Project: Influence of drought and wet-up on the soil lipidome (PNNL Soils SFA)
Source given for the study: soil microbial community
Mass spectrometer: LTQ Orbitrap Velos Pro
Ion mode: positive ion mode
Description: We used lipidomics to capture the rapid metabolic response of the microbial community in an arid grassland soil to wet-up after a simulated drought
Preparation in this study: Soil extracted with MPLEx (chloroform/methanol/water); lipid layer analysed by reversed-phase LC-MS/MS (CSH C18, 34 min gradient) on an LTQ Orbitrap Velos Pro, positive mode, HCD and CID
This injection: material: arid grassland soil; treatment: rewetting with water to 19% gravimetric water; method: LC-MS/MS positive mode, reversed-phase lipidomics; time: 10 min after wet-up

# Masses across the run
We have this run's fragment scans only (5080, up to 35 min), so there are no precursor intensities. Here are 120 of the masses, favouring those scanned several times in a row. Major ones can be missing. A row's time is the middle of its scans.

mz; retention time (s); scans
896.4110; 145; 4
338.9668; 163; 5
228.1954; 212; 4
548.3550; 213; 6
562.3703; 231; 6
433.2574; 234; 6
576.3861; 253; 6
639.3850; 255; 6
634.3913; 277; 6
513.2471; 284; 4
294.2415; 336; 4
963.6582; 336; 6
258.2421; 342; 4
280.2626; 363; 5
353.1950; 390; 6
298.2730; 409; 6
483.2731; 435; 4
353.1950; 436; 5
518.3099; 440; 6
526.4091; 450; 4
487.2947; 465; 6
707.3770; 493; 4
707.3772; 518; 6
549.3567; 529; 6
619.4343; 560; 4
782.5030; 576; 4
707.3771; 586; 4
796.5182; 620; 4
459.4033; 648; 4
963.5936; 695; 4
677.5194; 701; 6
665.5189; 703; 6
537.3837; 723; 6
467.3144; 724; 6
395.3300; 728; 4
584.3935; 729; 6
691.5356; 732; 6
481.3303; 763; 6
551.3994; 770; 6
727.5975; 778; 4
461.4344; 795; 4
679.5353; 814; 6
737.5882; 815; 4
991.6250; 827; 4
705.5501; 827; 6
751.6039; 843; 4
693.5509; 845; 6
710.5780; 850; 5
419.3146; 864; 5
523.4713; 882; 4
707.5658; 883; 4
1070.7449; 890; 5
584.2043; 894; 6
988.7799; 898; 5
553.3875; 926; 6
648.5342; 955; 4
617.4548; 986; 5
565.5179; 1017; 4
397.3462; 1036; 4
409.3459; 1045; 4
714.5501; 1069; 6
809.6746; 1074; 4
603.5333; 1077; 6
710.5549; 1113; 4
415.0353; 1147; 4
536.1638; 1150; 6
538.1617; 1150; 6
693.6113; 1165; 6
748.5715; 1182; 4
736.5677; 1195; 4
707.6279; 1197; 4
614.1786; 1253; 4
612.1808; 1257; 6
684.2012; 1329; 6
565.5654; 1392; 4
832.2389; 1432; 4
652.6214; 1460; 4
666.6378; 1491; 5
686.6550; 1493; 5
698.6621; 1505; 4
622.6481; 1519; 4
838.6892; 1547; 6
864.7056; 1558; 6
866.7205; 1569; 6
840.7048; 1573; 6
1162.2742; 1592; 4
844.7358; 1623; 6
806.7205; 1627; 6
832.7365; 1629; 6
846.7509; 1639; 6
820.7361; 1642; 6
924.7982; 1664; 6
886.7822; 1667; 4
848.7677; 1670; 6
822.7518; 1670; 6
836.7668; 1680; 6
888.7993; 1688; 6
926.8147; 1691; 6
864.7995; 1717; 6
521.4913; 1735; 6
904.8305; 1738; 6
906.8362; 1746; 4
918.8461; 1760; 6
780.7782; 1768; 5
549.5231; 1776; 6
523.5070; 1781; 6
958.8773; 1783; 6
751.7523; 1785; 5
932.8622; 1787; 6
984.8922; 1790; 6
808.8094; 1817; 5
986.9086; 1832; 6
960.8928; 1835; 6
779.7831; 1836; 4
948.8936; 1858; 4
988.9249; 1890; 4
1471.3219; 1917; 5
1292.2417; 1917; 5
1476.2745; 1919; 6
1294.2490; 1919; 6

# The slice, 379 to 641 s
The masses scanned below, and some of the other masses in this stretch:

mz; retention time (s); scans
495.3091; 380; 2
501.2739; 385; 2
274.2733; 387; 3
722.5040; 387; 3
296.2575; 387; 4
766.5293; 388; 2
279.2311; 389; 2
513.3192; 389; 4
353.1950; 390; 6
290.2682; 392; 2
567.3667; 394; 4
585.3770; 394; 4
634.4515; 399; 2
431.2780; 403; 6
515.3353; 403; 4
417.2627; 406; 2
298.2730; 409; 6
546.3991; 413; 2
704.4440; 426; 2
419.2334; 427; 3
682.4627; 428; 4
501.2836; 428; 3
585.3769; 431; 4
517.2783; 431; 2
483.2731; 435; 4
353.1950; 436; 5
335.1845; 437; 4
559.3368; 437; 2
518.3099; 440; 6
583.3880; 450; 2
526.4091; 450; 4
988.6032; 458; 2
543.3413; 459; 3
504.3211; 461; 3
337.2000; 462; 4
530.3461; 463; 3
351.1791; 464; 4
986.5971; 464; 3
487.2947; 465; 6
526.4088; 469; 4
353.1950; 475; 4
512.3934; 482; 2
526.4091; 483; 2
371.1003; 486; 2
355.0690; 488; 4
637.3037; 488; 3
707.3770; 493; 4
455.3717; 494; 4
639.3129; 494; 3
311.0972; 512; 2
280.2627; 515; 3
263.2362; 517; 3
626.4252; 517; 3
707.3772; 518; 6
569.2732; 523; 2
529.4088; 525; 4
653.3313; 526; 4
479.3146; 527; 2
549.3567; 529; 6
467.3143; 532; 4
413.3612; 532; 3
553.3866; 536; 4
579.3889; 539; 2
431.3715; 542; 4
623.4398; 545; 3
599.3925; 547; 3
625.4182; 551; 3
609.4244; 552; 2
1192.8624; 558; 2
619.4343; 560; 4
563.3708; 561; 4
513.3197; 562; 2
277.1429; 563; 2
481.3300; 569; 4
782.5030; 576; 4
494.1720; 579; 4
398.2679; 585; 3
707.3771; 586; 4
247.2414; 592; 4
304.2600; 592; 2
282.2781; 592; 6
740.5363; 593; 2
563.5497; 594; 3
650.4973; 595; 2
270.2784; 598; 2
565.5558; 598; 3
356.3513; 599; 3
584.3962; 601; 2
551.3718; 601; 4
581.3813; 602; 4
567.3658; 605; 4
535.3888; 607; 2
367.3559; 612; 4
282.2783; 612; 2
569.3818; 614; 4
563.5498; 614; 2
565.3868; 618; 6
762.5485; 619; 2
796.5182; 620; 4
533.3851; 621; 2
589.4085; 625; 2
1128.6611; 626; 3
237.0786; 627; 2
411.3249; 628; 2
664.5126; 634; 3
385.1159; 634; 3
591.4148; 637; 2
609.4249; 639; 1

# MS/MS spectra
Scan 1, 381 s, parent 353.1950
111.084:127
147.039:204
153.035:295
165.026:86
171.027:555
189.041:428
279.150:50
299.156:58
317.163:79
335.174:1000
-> Ion formula C19H29O6+; adduct and structure open. This scan alone may not settle the call. Much of the strong signal is not assigned to this ion.

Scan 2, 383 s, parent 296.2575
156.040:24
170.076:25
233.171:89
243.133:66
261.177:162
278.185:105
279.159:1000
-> Best ion formula, uncertain: C18H34NO2+. Much of the strong signal is not assigned to this ion.

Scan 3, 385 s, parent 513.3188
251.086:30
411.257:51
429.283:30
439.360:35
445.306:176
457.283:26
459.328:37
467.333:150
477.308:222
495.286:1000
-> Ion formula C31H45O6+; adduct and structure open. This scan alone may not settle the call. Much of the strong signal is not assigned to this ion.

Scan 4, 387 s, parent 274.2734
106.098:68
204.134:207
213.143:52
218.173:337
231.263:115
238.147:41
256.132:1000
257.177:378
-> Best ion formula, uncertain: C16H36NO2+. Much of the strong signal is not assigned to this ion.

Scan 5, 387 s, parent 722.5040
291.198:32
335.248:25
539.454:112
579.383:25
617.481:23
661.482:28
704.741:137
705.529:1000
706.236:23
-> Ion formula C37H72NO12+; adduct and structure open. This scan alone may not settle the call. Much of the strong signal is not assigned to this ion.

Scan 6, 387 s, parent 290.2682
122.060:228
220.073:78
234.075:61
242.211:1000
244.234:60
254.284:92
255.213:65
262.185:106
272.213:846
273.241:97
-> Ion formula C16H36NO3+; adduct and structure open.

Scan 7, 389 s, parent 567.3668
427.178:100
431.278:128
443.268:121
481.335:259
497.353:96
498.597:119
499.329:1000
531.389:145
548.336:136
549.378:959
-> Ion formula C35H51O6+; adduct and structure open. This scan alone may not settle the call. Much of the strong signal is not assigned to this ion.

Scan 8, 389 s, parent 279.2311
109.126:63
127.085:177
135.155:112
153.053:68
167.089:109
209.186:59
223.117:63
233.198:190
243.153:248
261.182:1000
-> Ion formula C18H31O2+; adduct and structure open. This scan alone may not settle the call. Much of the strong signal is not assigned to this ion.

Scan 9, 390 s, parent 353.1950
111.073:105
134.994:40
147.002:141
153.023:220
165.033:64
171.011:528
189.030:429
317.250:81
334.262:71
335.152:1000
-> Ion formula C19H29O6+; adduct and structure open. This scan alone may not settle the call. Much of the strong signal is not assigned to this ion.

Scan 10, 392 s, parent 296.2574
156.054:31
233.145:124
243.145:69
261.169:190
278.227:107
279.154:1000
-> Best ion formula, uncertain: C18H34NO2+. Much of the strong signal is not assigned to this ion.

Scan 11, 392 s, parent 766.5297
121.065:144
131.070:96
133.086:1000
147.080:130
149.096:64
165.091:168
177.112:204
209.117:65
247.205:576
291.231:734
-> Fragment formulas: 291.231 C19H31O2+, 247.205 C17H27O+, 133.086 C6H13O3+. Tentatively CCCCCCCCCc1ccc(OCCOCCOCCOCCOCCOCCOCCOCCOCCOCCOCCOCCO)cc1 or a related isomer (C39H72O13, [M+NH4]+). Class: Phenol ethers.
Ranked candidates for C39H72O13 [M+NH4]+: CCCCCCCCCc1ccc(OCCOCCOCCOCCOCCOCCOCCOCCOCCOCCOCCOCCO)cc1, p=0.36; CCC(C)CCC(CC)c1ccc(OCCOCCOCCOCCOCCOCCOCCOCCOCCOCCOCCOCCO)cc1, p=0.04; CCCCCCC(C)(C)c1ccc(OCCOCCOCCOCCOCCOCCOCCOCCOCCOCCOCCOCCO)cc1, p=0.03; not listed, p=0.57

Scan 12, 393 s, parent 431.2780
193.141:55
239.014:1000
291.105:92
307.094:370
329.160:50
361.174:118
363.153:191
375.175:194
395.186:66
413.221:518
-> Best ion formula, uncertain: C26H39O5+. This scan alone may not settle the call. Much of the strong signal is not assigned to this ion.

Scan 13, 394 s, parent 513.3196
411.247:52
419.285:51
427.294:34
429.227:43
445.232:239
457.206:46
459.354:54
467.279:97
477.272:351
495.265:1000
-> Ion formula C31H45O6+; adduct and structure open. This scan alone may not settle the call. Much of the strong signal is not assigned to this ion.

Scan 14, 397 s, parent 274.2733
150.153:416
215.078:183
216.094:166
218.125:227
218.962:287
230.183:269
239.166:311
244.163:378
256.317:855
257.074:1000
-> Best ion formula, uncertain: C16H36NO2+. Much of the strong signal is not assigned to this ion.

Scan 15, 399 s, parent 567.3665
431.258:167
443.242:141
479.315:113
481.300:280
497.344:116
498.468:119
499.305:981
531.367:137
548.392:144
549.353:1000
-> Mass differences fit C5H8 to 499.305. Assigned ions: 499.305 C30H43O6+, 479.315 C31H43O4+, 443.242 C26H35O6+. Best ion formula, uncertain: C35H51O6+.

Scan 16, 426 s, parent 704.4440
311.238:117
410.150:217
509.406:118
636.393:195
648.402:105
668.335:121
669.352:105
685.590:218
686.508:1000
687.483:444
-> Ion formula C36H63N3NaO9+; adduct and structure open. Another ion of the same compound would help confirm this.

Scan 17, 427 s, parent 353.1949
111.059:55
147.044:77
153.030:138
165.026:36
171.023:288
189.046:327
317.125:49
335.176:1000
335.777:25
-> Ion formula C19H29O6+; adduct and structure open. This scan alone may not settle the call. Much of the strong signal is not assigned to this ion.

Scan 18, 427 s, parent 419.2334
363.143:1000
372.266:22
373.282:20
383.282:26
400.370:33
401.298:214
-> Ion formula C24H36O4P+; adduct and structure open. This scan alone may not settle the call. Much of the strong signal is not assigned to this ion.

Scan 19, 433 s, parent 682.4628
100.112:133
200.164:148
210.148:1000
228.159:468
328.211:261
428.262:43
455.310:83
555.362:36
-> Fragments: 455.310 C24H43N2O6+, 328.211 C17H30NO5+, 228.159 C12H22NO3+, 210.148 C12H20NO2+, 200.164 C11H22NO2+, 100.112 C6H14N+. Level 2: Enniatin A | C36H63N3O9 | [M+H]+ | C1(C(C)C)OC(=O)C(C(C)CC)N(C)C(=O)C(C(C)C)OC(=O)C(C(C)CC)N(C)C(=O)C(C(C)C)OC(=O)C(C(C)CC)N(C)C1=O No standard was run, so an isomer is possible. Compound class: Organic acids and derivatives > Peptidomimetics.

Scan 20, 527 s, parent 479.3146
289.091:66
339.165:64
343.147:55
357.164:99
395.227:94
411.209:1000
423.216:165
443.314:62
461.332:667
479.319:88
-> Best ion formula, uncertain: C31H43O4+. This scan alone may not settle the call. Much of the strong signal is not assigned to this ion.

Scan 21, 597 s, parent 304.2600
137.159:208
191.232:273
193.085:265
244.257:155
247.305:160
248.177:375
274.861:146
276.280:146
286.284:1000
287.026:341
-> Best ion formula, uncertain: C18H35NNaO+. Another ion of the same compound would help confirm this. Much of the strong signal is not assigned to this ion.

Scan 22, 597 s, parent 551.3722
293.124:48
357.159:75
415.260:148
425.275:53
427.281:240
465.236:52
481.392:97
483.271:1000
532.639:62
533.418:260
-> Best ion formula, uncertain: C35H51O5+. This scan alone may not settle the call. Much of the strong signal is not assigned to this ion.

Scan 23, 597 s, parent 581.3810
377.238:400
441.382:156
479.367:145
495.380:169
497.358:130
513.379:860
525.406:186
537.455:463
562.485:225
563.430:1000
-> Mass differences fit C3H2O3 to 495.380. Best ion formula, uncertain: C36H53O6+. This scan alone may not settle the call. Much of the strong signal is not assigned to this ion.

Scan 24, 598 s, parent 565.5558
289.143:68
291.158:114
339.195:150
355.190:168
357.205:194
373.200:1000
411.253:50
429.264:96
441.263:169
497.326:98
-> Best ion formula, uncertain: C36H71N2O2+. What was isolated is the M+2 isotope of that ion.

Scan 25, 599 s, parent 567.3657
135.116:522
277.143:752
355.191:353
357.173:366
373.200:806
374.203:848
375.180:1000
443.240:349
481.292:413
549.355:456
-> Mass differences fit H2O to 549.355. Assigned ions: 549.355 C35H49O5+, 481.292 C30H41O5+, 375.180 C21H27O6+, 373.200 C22H29O5+, 277.143 C16H21O4+, 135.116 C10H15+. Likely formula C35H50O6 ([M+H]+, ion C35H51O6+).

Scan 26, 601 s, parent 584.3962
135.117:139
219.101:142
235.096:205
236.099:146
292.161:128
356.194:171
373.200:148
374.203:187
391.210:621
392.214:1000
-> Fragments with one fitting formula: 135.117 C10H15+. Formula: undetermined. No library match.

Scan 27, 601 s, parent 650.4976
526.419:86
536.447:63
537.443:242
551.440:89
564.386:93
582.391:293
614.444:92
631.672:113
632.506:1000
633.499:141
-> Best ion formula, uncertain: C38H68NO7+. This scan alone may not settle the call.

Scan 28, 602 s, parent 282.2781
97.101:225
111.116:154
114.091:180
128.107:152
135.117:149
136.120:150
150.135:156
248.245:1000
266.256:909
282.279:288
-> Assigned product ions: 135.117 C10H15+, 128.107 C7H14NO+, 114.091 C6H12NO+, 111.116 C8H15+, 97.101 C7H13+. Ion formula C18H36NO+; adduct and structure open. Much of the strong signal is not assigned to this ion.

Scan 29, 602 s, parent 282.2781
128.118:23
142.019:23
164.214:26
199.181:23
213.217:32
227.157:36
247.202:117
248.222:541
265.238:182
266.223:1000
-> Best ion formula, uncertain: C18H36NO+. This scan alone may not settle the call. Much of the strong signal is not assigned to this ion.

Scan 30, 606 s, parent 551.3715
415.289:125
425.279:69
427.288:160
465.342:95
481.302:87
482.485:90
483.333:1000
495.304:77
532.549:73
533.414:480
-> Best ion formula, uncertain: C35H51O5+. This scan alone may not settle the call. Much of the strong signal is not assigned to this ion.

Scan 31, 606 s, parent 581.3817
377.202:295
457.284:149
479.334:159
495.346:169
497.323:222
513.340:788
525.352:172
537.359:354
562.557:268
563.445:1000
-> Peaks explained: 495.346 C32H47O4+, 479.334 C28H47O6+. Best ion formula, uncertain: C36H53O6+. Much of the strong signal is not assigned to this ion.

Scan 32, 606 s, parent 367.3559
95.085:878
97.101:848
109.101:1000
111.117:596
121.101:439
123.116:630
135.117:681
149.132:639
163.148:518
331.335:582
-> Mass differences fit 2 H2O to 331.335. Tentatively the lipid FA 24:1 (C24H46O2, [M+H]+).

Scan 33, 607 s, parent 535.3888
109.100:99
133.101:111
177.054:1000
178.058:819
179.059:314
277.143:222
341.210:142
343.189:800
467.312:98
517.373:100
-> Fragments with one fitting formula: 133.101 C10H13+, 109.100 C8H13+. Formula: undetermined. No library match.

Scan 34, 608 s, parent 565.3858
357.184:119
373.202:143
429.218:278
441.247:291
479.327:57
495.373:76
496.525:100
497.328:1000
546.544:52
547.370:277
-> Best ion formula, uncertain: C36H53O5+. This scan alone may not settle the call.

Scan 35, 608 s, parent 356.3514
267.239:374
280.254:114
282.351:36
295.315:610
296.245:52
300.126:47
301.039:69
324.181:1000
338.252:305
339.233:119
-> Best ion formula, uncertain: C22H46NO2+. Much of the strong signal is not assigned to this ion.

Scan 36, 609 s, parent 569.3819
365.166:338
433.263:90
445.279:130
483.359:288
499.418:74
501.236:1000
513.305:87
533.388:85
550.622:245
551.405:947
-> Ion formula C35H53O6+; adduct and structure open. This scan alone may not settle the call. Much of the strong signal is not assigned to this ion.

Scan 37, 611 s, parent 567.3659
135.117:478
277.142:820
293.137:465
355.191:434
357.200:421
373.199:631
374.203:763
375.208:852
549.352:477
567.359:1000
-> Assigned product ions: 373.199 C22H29O5+, 277.142 C16H21O4+, 135.117 C10H15+. Likely formula C35H50O6 ([M+H]+, ion C35H51O6+).

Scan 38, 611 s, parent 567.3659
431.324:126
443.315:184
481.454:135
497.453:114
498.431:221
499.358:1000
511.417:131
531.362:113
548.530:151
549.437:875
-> Best ion formula, uncertain: C35H51O6+. This scan alone may not settle the call. Much of the strong signal is not assigned to this ion.

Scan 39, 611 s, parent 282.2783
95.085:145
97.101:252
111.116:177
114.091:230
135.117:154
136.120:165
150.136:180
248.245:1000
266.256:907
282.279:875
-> Assigned product ions: 114.091 C6H12NO+, 111.116 C8H15+, 97.101 C7H13+. Ion formula C18H36NO+; adduct and structure open. Much of the strong signal is not assigned to this ion.

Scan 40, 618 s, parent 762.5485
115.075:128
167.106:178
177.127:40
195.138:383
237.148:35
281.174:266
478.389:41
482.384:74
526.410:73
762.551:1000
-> Fragments with one fitting formula: 167.106 C10H15O2+, 115.075 C6H11O2+. Formula: undetermined. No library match.

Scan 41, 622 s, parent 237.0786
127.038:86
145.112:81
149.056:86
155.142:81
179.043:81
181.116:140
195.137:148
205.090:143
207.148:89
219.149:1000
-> Formula: undetermined. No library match.

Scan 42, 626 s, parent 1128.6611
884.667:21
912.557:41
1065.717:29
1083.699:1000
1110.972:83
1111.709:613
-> Ion formula C54H94N7O18+; adduct and structure open. This scan alone may not settle the call. Much of the strong signal is not assigned to this ion.

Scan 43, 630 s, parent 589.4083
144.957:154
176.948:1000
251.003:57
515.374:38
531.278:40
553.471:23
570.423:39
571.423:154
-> Tentative formulas, best first: C30H64NaO5P2+, score 0.11. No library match.

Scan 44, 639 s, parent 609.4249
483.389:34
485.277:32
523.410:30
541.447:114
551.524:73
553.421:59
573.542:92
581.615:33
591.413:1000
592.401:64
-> Best ion formula, uncertain: C37H57N2O5+.

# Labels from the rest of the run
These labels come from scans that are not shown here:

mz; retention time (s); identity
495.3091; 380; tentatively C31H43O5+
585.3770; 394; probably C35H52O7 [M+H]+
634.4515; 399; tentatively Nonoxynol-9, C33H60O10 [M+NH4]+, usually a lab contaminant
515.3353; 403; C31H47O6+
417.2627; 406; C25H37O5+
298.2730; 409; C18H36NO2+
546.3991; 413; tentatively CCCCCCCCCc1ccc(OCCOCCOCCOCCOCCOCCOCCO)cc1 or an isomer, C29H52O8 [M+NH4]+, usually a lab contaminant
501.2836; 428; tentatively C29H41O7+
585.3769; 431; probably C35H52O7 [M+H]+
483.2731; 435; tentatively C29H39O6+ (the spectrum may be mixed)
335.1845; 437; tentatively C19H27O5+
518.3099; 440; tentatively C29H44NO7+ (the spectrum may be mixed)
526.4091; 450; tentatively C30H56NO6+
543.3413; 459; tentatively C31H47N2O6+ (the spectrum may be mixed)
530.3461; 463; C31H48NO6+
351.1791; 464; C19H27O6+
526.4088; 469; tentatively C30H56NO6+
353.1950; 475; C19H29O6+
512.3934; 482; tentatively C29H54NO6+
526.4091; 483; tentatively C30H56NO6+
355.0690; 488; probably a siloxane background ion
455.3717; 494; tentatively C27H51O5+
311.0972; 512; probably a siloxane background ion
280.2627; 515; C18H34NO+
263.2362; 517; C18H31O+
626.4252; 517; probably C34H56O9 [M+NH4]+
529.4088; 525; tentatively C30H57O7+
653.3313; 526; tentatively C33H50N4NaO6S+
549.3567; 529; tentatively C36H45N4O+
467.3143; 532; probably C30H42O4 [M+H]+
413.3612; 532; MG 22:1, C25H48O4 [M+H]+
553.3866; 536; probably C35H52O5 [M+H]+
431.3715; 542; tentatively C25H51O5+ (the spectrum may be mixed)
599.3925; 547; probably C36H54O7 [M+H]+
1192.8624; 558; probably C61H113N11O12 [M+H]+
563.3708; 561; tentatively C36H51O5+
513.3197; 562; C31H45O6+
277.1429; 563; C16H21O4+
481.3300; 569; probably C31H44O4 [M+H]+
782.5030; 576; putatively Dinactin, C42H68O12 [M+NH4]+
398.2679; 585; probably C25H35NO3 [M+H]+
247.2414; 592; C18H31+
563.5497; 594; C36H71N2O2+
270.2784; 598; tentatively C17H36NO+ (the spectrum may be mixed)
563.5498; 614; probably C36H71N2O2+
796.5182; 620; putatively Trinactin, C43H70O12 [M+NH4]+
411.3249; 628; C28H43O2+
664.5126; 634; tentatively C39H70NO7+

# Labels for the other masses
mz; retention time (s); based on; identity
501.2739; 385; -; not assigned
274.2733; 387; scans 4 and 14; tentatively C16H36NO2+ (the spectrum may be mixed)
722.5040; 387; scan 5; probably C37H72NO12+ (the spectrum may be mixed), in a PEG-type series, so probably a contaminant
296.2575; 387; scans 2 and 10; tentatively C18H34NO2+ (the spectrum may be mixed)
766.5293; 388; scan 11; tentatively CCCCCCCCCc1ccc(OCCOCCOCCOCCOCCOCCOCCOCCOCCOCCOCCOCCO)cc1 or an isomer, C39H72O13 [M+NH4]+, usually a lab contaminant
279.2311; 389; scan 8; probably C18H31O2+ (the spectrum may be mixed)
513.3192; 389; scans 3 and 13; probably C31H45O6+ (the spectrum may be mixed)
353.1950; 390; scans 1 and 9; probably C19H29O6+ (the spectrum may be mixed)
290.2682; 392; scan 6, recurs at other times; probably C16H36NO3+ (perhaps background, or a peak's tail)
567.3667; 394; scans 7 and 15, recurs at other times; probably C35H51O6+ (the spectrum may be mixed) (perhaps background, or a peak's tail)
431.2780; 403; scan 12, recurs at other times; tentatively C26H39O5+ (the spectrum may be mixed) (perhaps background, or a peak's tail)
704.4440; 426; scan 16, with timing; probably [M+Na]+ of the molecule that gives 682.4627 (putatively Enniatin A or an isomer)
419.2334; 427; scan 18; probably C24H36O4P+ (the spectrum may be mixed)
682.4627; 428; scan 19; putatively Enniatin A or an isomer, C36H63N3O9 [M+H]+
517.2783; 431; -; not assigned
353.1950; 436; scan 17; probably C19H29O6+ (the spectrum may be mixed)
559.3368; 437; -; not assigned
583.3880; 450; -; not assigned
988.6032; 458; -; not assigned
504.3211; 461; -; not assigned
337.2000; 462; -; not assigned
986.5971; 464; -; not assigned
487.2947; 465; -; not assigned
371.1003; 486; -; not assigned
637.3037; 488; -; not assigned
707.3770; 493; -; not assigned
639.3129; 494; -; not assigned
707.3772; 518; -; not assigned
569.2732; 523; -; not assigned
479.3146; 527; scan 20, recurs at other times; tentatively C31H43O4+ (the spectrum may be mixed) (perhaps background, or a peak's tail)
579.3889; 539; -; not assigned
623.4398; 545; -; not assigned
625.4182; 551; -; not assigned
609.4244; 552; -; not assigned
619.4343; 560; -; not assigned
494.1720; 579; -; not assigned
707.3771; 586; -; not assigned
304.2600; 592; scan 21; tentatively C18H35NNaO+ (the spectrum may be mixed)
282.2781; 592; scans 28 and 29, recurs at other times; probably C18H36NO+ (the spectrum may be mixed) (perhaps background, or a peak's tail)
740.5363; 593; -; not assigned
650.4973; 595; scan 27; tentatively C38H68NO7+
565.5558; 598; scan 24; perhaps an isotope peak of C36H71N2O2+
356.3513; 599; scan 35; tentatively C22H46NO2+ (the spectrum may be mixed)
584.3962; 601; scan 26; not assigned
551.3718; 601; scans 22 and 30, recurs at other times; tentatively C35H51O5+ (the spectrum may be mixed) (perhaps background, or a peak's tail)
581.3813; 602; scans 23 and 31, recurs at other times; tentatively C36H53O6+ (the spectrum may be mixed) (perhaps background, or a peak's tail)
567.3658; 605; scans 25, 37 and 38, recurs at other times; probably C35H50O6 [M+H]+ (perhaps background, or a peak's tail)
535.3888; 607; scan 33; not assigned
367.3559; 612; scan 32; tentatively FA 24:1, C24H46O2 [M+H]+
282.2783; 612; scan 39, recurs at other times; probably C18H36NO+ (the spectrum may be mixed) (perhaps background, or a peak's tail)
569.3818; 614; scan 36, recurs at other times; probably C35H53O6+ (the spectrum may be mixed) (perhaps background, or a peak's tail)
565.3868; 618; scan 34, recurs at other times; tentatively C36H53O5+ (perhaps background, or a peak's tail)
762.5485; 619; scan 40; not assigned
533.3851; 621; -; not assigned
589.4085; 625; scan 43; not assigned
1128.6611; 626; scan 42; probably C54H94N7O18+ (the spectrum may be mixed)
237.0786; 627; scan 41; not assigned
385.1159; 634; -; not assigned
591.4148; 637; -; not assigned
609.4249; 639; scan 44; tentatively C37H57N2O5+

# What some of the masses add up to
- At 428 s, 2 masses probably come from one molecule, putatively Enniatin A or an isomer (C36H63N3O9): 682.4627 [M+H]+ and 704.4440 [M+Na]+.